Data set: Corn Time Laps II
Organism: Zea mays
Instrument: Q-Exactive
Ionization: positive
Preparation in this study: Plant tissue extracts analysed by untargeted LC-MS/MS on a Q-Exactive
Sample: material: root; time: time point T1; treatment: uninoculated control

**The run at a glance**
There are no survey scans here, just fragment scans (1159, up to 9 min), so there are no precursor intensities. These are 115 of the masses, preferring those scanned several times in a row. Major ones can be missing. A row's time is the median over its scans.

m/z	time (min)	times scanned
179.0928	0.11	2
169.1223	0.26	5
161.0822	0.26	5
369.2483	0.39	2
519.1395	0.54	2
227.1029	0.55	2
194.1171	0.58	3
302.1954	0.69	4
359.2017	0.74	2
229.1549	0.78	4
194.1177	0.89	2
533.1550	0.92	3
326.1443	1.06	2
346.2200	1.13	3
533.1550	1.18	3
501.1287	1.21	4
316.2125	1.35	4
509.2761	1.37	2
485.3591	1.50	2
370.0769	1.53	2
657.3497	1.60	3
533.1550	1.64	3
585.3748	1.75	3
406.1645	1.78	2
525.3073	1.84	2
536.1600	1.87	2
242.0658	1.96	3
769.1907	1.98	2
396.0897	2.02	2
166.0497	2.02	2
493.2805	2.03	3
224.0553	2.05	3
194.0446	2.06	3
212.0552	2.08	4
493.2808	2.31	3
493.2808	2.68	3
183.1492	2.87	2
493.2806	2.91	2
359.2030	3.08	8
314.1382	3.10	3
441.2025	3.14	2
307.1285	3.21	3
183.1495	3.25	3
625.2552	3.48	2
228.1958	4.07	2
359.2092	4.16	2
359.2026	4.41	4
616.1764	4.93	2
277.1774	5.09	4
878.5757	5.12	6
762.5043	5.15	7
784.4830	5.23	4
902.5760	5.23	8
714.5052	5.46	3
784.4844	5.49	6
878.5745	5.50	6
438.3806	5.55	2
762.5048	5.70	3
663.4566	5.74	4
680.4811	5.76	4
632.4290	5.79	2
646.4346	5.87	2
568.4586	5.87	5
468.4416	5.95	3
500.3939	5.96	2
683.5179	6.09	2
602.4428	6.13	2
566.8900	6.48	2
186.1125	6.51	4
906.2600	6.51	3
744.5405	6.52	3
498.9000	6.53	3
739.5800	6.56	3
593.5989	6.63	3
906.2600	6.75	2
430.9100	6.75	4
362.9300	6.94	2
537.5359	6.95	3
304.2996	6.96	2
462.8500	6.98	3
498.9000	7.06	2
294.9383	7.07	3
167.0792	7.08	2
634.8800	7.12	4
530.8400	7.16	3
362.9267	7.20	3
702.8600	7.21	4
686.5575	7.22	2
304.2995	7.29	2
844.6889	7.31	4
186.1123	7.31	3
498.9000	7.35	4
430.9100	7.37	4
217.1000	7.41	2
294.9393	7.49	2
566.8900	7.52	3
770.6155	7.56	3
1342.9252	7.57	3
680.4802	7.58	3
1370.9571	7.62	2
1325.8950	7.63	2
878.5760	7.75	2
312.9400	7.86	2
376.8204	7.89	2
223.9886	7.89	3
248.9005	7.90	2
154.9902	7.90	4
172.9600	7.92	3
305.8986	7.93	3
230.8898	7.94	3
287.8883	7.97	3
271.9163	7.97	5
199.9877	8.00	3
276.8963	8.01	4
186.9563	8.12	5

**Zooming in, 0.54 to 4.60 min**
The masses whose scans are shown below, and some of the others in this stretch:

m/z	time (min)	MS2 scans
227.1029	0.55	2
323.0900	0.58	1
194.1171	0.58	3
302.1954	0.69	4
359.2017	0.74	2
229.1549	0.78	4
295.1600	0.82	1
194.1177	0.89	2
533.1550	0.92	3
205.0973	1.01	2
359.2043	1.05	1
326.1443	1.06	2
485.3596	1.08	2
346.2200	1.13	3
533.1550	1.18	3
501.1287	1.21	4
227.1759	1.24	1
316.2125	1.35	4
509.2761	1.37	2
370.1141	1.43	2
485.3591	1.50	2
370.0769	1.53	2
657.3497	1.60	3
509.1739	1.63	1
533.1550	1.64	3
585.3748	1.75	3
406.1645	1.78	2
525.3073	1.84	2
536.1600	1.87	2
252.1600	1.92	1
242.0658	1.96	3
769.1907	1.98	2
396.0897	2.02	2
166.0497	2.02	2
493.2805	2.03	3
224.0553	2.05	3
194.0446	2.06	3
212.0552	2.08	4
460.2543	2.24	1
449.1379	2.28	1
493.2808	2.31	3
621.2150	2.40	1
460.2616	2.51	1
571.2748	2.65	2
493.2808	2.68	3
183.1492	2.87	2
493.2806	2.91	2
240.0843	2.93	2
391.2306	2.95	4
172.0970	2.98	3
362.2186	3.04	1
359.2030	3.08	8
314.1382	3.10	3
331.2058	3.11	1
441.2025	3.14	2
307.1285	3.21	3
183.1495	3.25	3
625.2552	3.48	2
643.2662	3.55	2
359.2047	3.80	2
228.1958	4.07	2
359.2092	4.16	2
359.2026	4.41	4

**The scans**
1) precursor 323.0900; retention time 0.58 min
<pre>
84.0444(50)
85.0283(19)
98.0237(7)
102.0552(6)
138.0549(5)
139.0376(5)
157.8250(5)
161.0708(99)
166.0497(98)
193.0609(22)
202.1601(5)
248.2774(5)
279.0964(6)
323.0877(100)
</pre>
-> Fragments with one fitting formula: 102.0552 C4H8NO2+, 98.0237 C4H4NO2+, 85.0283 C4H5O2+, 84.0444 C4H6NO+. Commonly read as 84.0444 (glutamate or glutamine fragment), though other structures fit. Candidate ion formulas, none certain: C11H19N2O7S+ 0.22; C13H16N4O4P+ 0.15. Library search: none.

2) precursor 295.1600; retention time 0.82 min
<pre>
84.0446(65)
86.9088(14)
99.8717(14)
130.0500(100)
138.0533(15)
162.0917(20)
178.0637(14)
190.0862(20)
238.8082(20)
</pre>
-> Fragments with one fitting formula: 130.0500 C5H8NO3+, 84.0446 C4H6NO+. Commonly read as 84.0446 (glutamate or glutamine fragment), though other structures fit. Formula: undetermined. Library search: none.

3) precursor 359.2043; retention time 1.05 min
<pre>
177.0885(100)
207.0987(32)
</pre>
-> Ion formula C14H27N6O5+; adduct and structure open. This scan alone may not settle the call. Estimated probability 0.91.
Peak assignments:
  m/z 177.0885 C7H9N6+

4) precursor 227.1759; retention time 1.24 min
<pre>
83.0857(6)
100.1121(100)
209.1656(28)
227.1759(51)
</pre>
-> [M+H]+ of C12H22N2O2; best candidate, uncertain: 1,8-diazacyclotetradecane-2,7-dione, O=C1CCCCC(=O)NCCCCCCN1. Estimated probability 0.64.
Candidates for C12H22N2O2 [M+H]+, with the chance of each:
  1,8-diazacyclotetradecane-2,7-dione, O=C1CCCCC(=O)NCCCCCCN1 (64%)
  something else (36%)
Peak assignments:
  m/z 83.0857 C6H11+
  m/z 100.1121 C6H14N+
  m/z 209.1656 C12H21N2O+
  m/z 227.1759 C12H23N2O2+ (precursor)

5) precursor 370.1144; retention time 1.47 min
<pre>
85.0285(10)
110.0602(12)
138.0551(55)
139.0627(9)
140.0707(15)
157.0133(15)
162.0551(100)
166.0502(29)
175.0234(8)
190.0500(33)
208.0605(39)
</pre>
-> C16H20NO9+; most likely C16H19NO9 as [M+H]+. No structure assigned. Estimated probability 0.75.
Peak assignments:
  m/z 85.0285 C4H5O2+
  m/z 110.0602 C6H8NO+
  m/z 138.0551 C7H8NO2+
  m/z 140.0707 C7H10NO2+
  m/z 157.0133 C6H5O5+
  m/z 162.0551 C9H8NO2+
  m/z 166.0502 C8H8NO3+
  m/z 175.0234 C6H7O6+
  m/z 190.0500 C10H8NO3+
  m/z 208.0605 C10H10NO4+

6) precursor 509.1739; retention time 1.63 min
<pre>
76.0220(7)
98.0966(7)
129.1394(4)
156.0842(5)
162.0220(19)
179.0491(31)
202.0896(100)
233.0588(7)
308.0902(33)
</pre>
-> Fragments with one fitting formula: 98.0966 C6H12N+. Candidate ion formulas, none certain: C27H29N2O6S+ 0.14. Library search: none.

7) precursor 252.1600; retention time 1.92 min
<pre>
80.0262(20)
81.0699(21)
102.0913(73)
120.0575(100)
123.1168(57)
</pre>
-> Tentative composition C14H22NO3+. Estimated probability 0.70.
Peak assignments:
  m/z 80.0262 C5H4O+•
  m/z 81.0699 C6H9+
  m/z 102.0913 C5H12NO+
  m/z 120.0575 C8H8O+•
  m/z 123.1168 C9H15+

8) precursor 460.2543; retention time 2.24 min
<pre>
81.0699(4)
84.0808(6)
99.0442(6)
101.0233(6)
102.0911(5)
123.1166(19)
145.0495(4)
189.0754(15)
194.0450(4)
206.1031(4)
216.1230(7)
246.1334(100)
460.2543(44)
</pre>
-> Tentative composition C22H38NO9+. Estimated probability 0.87.
Peak assignments:
  m/z 81.0699 C6H9+
  m/z 84.0808 C5H10N+
  m/z 99.0442 C5H7O2+
  m/z 101.0233 C4H5O3+
  m/z 102.0911 C5H12NO+
  m/z 123.1166 C9H15+
  m/z 145.0495 C6H9O4+
  m/z 189.0754 C8H13O5+
  m/z 194.0450 C9H8NO4+
  m/z 206.1031 C8H16NO5+
  m/z 216.1230 C10H18NO4+
  m/z 246.1334 C11H20NO5+
  m/z 460.2543 C22H38NO9+ (precursor)

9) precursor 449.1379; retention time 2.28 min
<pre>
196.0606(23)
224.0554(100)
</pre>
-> C17H25N2O12+; most likely C17H21NO12 as [M+NH4]+. No structure assigned. Estimated probability 0.83.
Peak assignments:
  m/z 196.0606 C9H10NO4+
  m/z 224.0554 C10H10NO5+

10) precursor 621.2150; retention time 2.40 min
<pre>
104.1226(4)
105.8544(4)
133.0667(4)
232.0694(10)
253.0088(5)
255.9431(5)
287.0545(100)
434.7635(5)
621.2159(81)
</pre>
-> [M+Na]+ of C28H38O14; a weak lead is COc1cc(C(O)C(COC2OC(CO)C(O)C(O)C2O)Oc2c(OC)cc(C=CCO)cc2OC)cc(OC)c1O or something close to it. This scan alone may not settle the call. Estimated probability 0.51.
Candidates for C28H38O14 [M+Na]+, with the chance of each:
  COc1cc(C(O)C(COC2OC(CO)C(O)C(O)C2O)Oc2c(OC)cc(C=CCO)cc2OC)cc(OC)c1O (11%)
  something else (89%)
Peak assignments:
  m/z 232.0694 C11H13NaO4+•
  m/z 287.0545 C15H11O6+
  m/z 621.2159 C28H38NaO14+ (precursor)

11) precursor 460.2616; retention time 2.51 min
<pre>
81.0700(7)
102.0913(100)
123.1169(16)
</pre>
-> Fragments with one fitting formula: 123.1169 C9H15+, 102.0913 C5H12NO+, 81.0700 C6H9+. Formula: undetermined. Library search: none.

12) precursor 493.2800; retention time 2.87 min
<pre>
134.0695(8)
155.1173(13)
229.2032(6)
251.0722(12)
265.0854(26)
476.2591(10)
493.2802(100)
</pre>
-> [M+H]+ of C28H36N4O4; a weak lead is O=C1C2c3cc(ccc3OC2c2ccc(O)cc2)C2CC(O)=NCCCN1CCCCNCCCN2 or something close to it. Estimated probability 0.51.
Candidates for C28H36N4O4 [M+H]+, with the chance of each:
  O=C1C2c3cc(ccc3OC2c2ccc(O)cc2)C2CC(O)=NCCCN1CCCCNCCCN2 (34%)
  O=C1CC2NCCCNCCCCN(CCCN1)C(=O)C=Cc1ccc(O)c(c1)Oc1ccc2cc1 (12%)
  O=C1CC2NCCCNCCCCN(CCCN1)C(=O)C1c3c(cccc32)OC1c1ccc(O)cc1 (11%)
  O=C1CC2NCCCCNCCCN(CCCN1)C(=O)C1c3cc2ccc3OC1c1ccc(O)cc1 (6%)
  something else (37%)
Peak assignments:
  m/z 155.1173 C8H15N2O+
  m/z 229.2032 C11H25N4O+
  m/z 265.0854 C17H13O3+
  m/z 493.2802 C28H37N4O4+ (precursor)

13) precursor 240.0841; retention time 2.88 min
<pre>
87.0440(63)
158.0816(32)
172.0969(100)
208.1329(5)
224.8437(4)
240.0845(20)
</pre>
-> Tentative composition C9H15NNaO5+. This ion alone may not settle the call. Estimated probability 0.69.
Peak assignments:
  m/z 87.0440 C4H7O2+
  m/z 158.0816 C7H12NO3+
  m/z 172.0969 C8H14NO3+
  m/z 240.0845 C9H15NNaO5+ (precursor)

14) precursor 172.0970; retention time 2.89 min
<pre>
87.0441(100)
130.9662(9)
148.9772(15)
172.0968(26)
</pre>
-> Tentative composition C8H14NO3+. This scan alone may not settle the call. Estimated probability 0.80.
Peak assignments:
  m/z 87.0441 C4H7O2+
  m/z 172.0968 C8H14NO3+ (precursor)

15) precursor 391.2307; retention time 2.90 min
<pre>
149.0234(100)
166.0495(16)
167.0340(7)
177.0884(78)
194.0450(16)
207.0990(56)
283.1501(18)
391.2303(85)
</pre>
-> [M+H]+ of C15H30N6O6, probably Hexa(methoxymethyl)melamine, COCN(COC)c1nc(N(COC)COC)nc(N(COC)COC)n1. Estimated probability 0.78.
Candidates for C15H30N6O6 [M+H]+, with the chance of each:
  Hexa(methoxymethyl)melamine, COCN(COC)c1nc(N(COC)COC)nc(N(COC)COC)n1 (78%)
  something else (22%)
Peak assignments:
  m/z 149.0234 C8H5O3+
  m/z 166.0495 C8H8NO3+
  m/z 167.0340 C8H7O4+
  m/z 177.0884 C7H9N6+
  m/z 194.0450 C9H8NO4+
  m/z 207.0990 C8H11N6O+
  m/z 391.2303 C15H31N6O6+ (precursor)

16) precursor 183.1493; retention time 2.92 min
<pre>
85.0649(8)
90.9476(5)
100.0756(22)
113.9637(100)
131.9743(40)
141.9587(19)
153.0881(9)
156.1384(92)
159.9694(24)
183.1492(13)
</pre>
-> Ion formula C10H19N2O+; adduct and structure open. This scan alone may not settle the call. Much of the strong signal is not assigned to this ion.

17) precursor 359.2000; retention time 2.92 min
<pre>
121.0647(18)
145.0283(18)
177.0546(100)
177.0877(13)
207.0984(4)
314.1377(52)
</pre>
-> Tentative composition C17H31N2O4S+. This ion alone may not settle the call. Estimated probability 0.58.
Peak assignments:
  m/z 121.0647 C8H9O+
  m/z 145.0283 C9H5O2+
  m/z 177.0546 C10H9O3+
  m/z 177.0877 C6H13N2O4+

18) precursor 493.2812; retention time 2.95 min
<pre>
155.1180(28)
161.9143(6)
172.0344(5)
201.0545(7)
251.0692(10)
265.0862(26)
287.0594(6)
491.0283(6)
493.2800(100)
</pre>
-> [M+H]+ of C28H36N4O4; a weak lead is O=C1C2c3cc(ccc3OC2c2ccc(O)cc2)C2CC(O)=NCCCN1CCCCNCCCN2 or something close to it. This scan alone may not settle the call. Estimated probability 0.51.
Candidates for C28H36N4O4 [M+H]+, with the chance of each:
  O=C1C2c3cc(ccc3OC2c2ccc(O)cc2)C2CC(O)=NCCCN1CCCCNCCCN2 (30%)
  O=C1CC2NCCCCNCCCN(CCCN1)C(=O)C1c3cc2ccc3OC1c1ccc(O)cc1 (7%)
  O=C1CC2NCCCNCCCCN(CCCN1)C(=O)C=Cc1ccc(O)c(c1)Oc1ccc2cc1 (6%)
  O=C1CC2NCCCNCCCCN(CCCN1)C(=O)C1c3c(cccc32)OC1c1ccc(O)cc1 (5%)
  something else (52%)
Peak assignments:
  m/z 155.1180 C8H15N2O+
  m/z 172.0344 C5H6N3O4+
  m/z 201.0545 C12H9O3+
  m/z 265.0862 C17H13O3+
  m/z 493.2800 C28H37N4O4+ (precursor)

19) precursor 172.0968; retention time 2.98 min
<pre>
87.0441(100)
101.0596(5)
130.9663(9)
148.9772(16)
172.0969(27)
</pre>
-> Tentative composition C8H14NO3+. This scan alone may not settle the call. Estimated probability 0.80.
Peak assignments:
  m/z 87.0441 C4H7O2+
  m/z 101.0596 C5H9O2+
  m/z 172.0969 C8H14NO3+ (precursor)

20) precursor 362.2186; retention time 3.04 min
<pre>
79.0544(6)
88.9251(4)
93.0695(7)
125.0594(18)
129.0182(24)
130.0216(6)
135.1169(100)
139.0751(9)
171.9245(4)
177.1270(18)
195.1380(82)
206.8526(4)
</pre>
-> Tentative composition C17H32NO7+. Estimated probability 0.72.
Peak assignments:
  m/z 79.0544 C6H7+
  m/z 93.0695 C7H9+
  m/z 125.0594 C7H9O2+
  m/z 129.0182 C5H5O4+
  m/z 135.1169 C10H15+
  m/z 139.0751 C8H11O2+
  m/z 177.1270 C12H17O+
  m/z 195.1380 C12H19O2+

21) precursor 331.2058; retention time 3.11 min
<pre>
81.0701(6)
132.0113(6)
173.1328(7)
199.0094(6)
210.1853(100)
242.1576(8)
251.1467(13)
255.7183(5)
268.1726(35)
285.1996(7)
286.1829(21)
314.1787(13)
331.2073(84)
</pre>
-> Losses from the precursor: NH3 to 314.1787. Candidate ion formulas, none certain: C16H31N2O3S+ 0.83. If right, neutral C16H30N2O3S, [M+H]+. If C16H31N2O3S+: fragment formulas: 314.1787 C16H28NO3S+, 286.1829 C15H28NO2S+, 285.1996 C15H29N2OS+, 268.1726 C15H26NOS+, 251.1467 C15H23OS+, 242.1576 C13H24NOS+, 210.1853 C13H24NO+, 173.1328 C13H17+, 132.0113 C4H6NO2S+, 81.0701 C6H9+. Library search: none.

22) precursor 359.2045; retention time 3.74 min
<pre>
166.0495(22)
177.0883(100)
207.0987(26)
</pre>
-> Tentative composition C14H27N6O5+. This scan alone may not settle the call. Estimated probability 0.79.
Peak assignments:
  m/z 166.0495 C8H8NO3+
  m/z 177.0883 C7H9N6+
  m/z 207.0987 C7H15N2O5+

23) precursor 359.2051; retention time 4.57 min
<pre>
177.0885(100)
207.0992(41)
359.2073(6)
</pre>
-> Ion formula C14H27N6O5+; adduct and structure open. Estimated probability 0.97.
Peak assignments:
  m/z 177.0885 C7H9N6+
  m/z 207.0992 C10H13N3O2+•
  m/z 359.2073 C14H27N6O5+ (precursor)

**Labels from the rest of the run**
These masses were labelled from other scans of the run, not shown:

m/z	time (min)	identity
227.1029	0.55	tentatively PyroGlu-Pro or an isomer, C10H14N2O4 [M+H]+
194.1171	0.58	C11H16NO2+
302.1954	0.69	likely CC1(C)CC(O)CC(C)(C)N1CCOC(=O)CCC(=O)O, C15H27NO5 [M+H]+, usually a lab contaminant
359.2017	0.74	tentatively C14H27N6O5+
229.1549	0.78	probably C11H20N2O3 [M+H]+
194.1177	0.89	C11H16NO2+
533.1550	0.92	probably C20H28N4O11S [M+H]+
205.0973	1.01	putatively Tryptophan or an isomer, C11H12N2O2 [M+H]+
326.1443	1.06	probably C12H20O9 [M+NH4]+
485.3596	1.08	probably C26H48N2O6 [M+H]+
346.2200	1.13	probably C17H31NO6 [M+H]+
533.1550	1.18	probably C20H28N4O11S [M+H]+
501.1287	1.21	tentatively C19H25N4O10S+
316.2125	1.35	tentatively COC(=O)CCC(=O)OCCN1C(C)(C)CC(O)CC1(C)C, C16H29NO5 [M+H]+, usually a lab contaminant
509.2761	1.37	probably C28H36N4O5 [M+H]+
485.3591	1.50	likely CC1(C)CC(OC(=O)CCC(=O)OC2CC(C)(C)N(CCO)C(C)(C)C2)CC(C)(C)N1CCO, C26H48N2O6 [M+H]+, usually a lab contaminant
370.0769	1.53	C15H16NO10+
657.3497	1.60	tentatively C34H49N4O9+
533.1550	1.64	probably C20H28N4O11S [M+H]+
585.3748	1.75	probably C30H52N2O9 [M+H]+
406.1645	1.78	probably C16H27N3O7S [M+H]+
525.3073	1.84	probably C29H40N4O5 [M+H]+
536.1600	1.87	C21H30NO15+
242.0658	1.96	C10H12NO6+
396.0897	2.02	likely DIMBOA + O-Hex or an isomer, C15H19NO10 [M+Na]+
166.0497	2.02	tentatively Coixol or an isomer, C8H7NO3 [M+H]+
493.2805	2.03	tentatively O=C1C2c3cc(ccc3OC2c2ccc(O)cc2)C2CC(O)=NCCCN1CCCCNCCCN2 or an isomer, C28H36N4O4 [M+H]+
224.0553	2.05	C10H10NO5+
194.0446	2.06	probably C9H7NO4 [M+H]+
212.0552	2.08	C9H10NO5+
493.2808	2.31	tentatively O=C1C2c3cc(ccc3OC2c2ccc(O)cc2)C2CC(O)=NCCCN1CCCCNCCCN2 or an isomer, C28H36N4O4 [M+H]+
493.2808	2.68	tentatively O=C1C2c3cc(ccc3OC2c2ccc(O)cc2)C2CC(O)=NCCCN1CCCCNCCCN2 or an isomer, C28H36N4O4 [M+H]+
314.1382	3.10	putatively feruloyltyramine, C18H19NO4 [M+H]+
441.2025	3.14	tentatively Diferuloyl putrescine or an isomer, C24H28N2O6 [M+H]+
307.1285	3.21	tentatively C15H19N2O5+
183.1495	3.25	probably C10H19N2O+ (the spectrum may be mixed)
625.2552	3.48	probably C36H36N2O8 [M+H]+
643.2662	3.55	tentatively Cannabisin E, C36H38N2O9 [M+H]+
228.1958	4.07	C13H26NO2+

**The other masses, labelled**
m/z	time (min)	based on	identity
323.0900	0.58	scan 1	unassigned
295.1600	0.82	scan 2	unassigned
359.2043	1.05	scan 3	probably C14H27N6O5+
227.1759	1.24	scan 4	tentatively 1,8-diazacyclotetradecane-2,7-dione, C12H22N2O2 [M+H]+, usually a lab contaminant
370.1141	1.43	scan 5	probably C16H19NO9 [M+H]+
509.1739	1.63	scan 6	unassigned
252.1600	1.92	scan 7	tentatively C14H22NO3+
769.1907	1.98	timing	probably [2M+Na]+ of the molecule that gives 396.0897 (likely DIMBOA + O-Hex or an isomer)
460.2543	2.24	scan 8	tentatively C22H38NO9+
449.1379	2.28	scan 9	probably C17H21NO12 [M+NH4]+
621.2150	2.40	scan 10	tentatively COc1cc(C(O)C(COC2OC(CO)C(O)C(O)C2O)Oc2c(OC)cc(C=CCO)cc2OC)cc(OC)c1O or an isomer, C28H38O14 [M+Na]+
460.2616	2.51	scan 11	unassigned
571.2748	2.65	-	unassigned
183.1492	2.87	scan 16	probably C10H19N2O+ (the spectrum may be mixed)
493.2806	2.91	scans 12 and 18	tentatively O=C1C2c3cc(ccc3OC2c2ccc(O)cc2)C2CC(O)=NCCCN1CCCCNCCCN2 or an isomer, C28H36N4O4 [M+H]+
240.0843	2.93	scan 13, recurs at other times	tentatively C9H15NNaO5+ (perhaps background, or a peak's tail)
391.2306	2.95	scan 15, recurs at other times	likely Hexa(methoxymethyl)melamine, C15H30N6O6 [M+H]+, usually a lab contaminant (perhaps background, or a peak's tail)
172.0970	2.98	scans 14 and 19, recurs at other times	tentatively C8H14NO3+ (perhaps background, or a peak's tail)
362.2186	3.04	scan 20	tentatively C17H32NO7+
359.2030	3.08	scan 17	tentatively C17H31N2O4S+
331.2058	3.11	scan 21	unassigned
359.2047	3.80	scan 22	tentatively C14H27N6O5+
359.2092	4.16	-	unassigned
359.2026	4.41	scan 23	C14H27N6O5+

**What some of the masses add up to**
- At 2.02 min, 2 masses probably come from one molecule, likely DIMBOA + O-Hex or an isomer (C15H19NO10): 396.0897 [M+Na]+ and 769.1907 [2M+Na]+.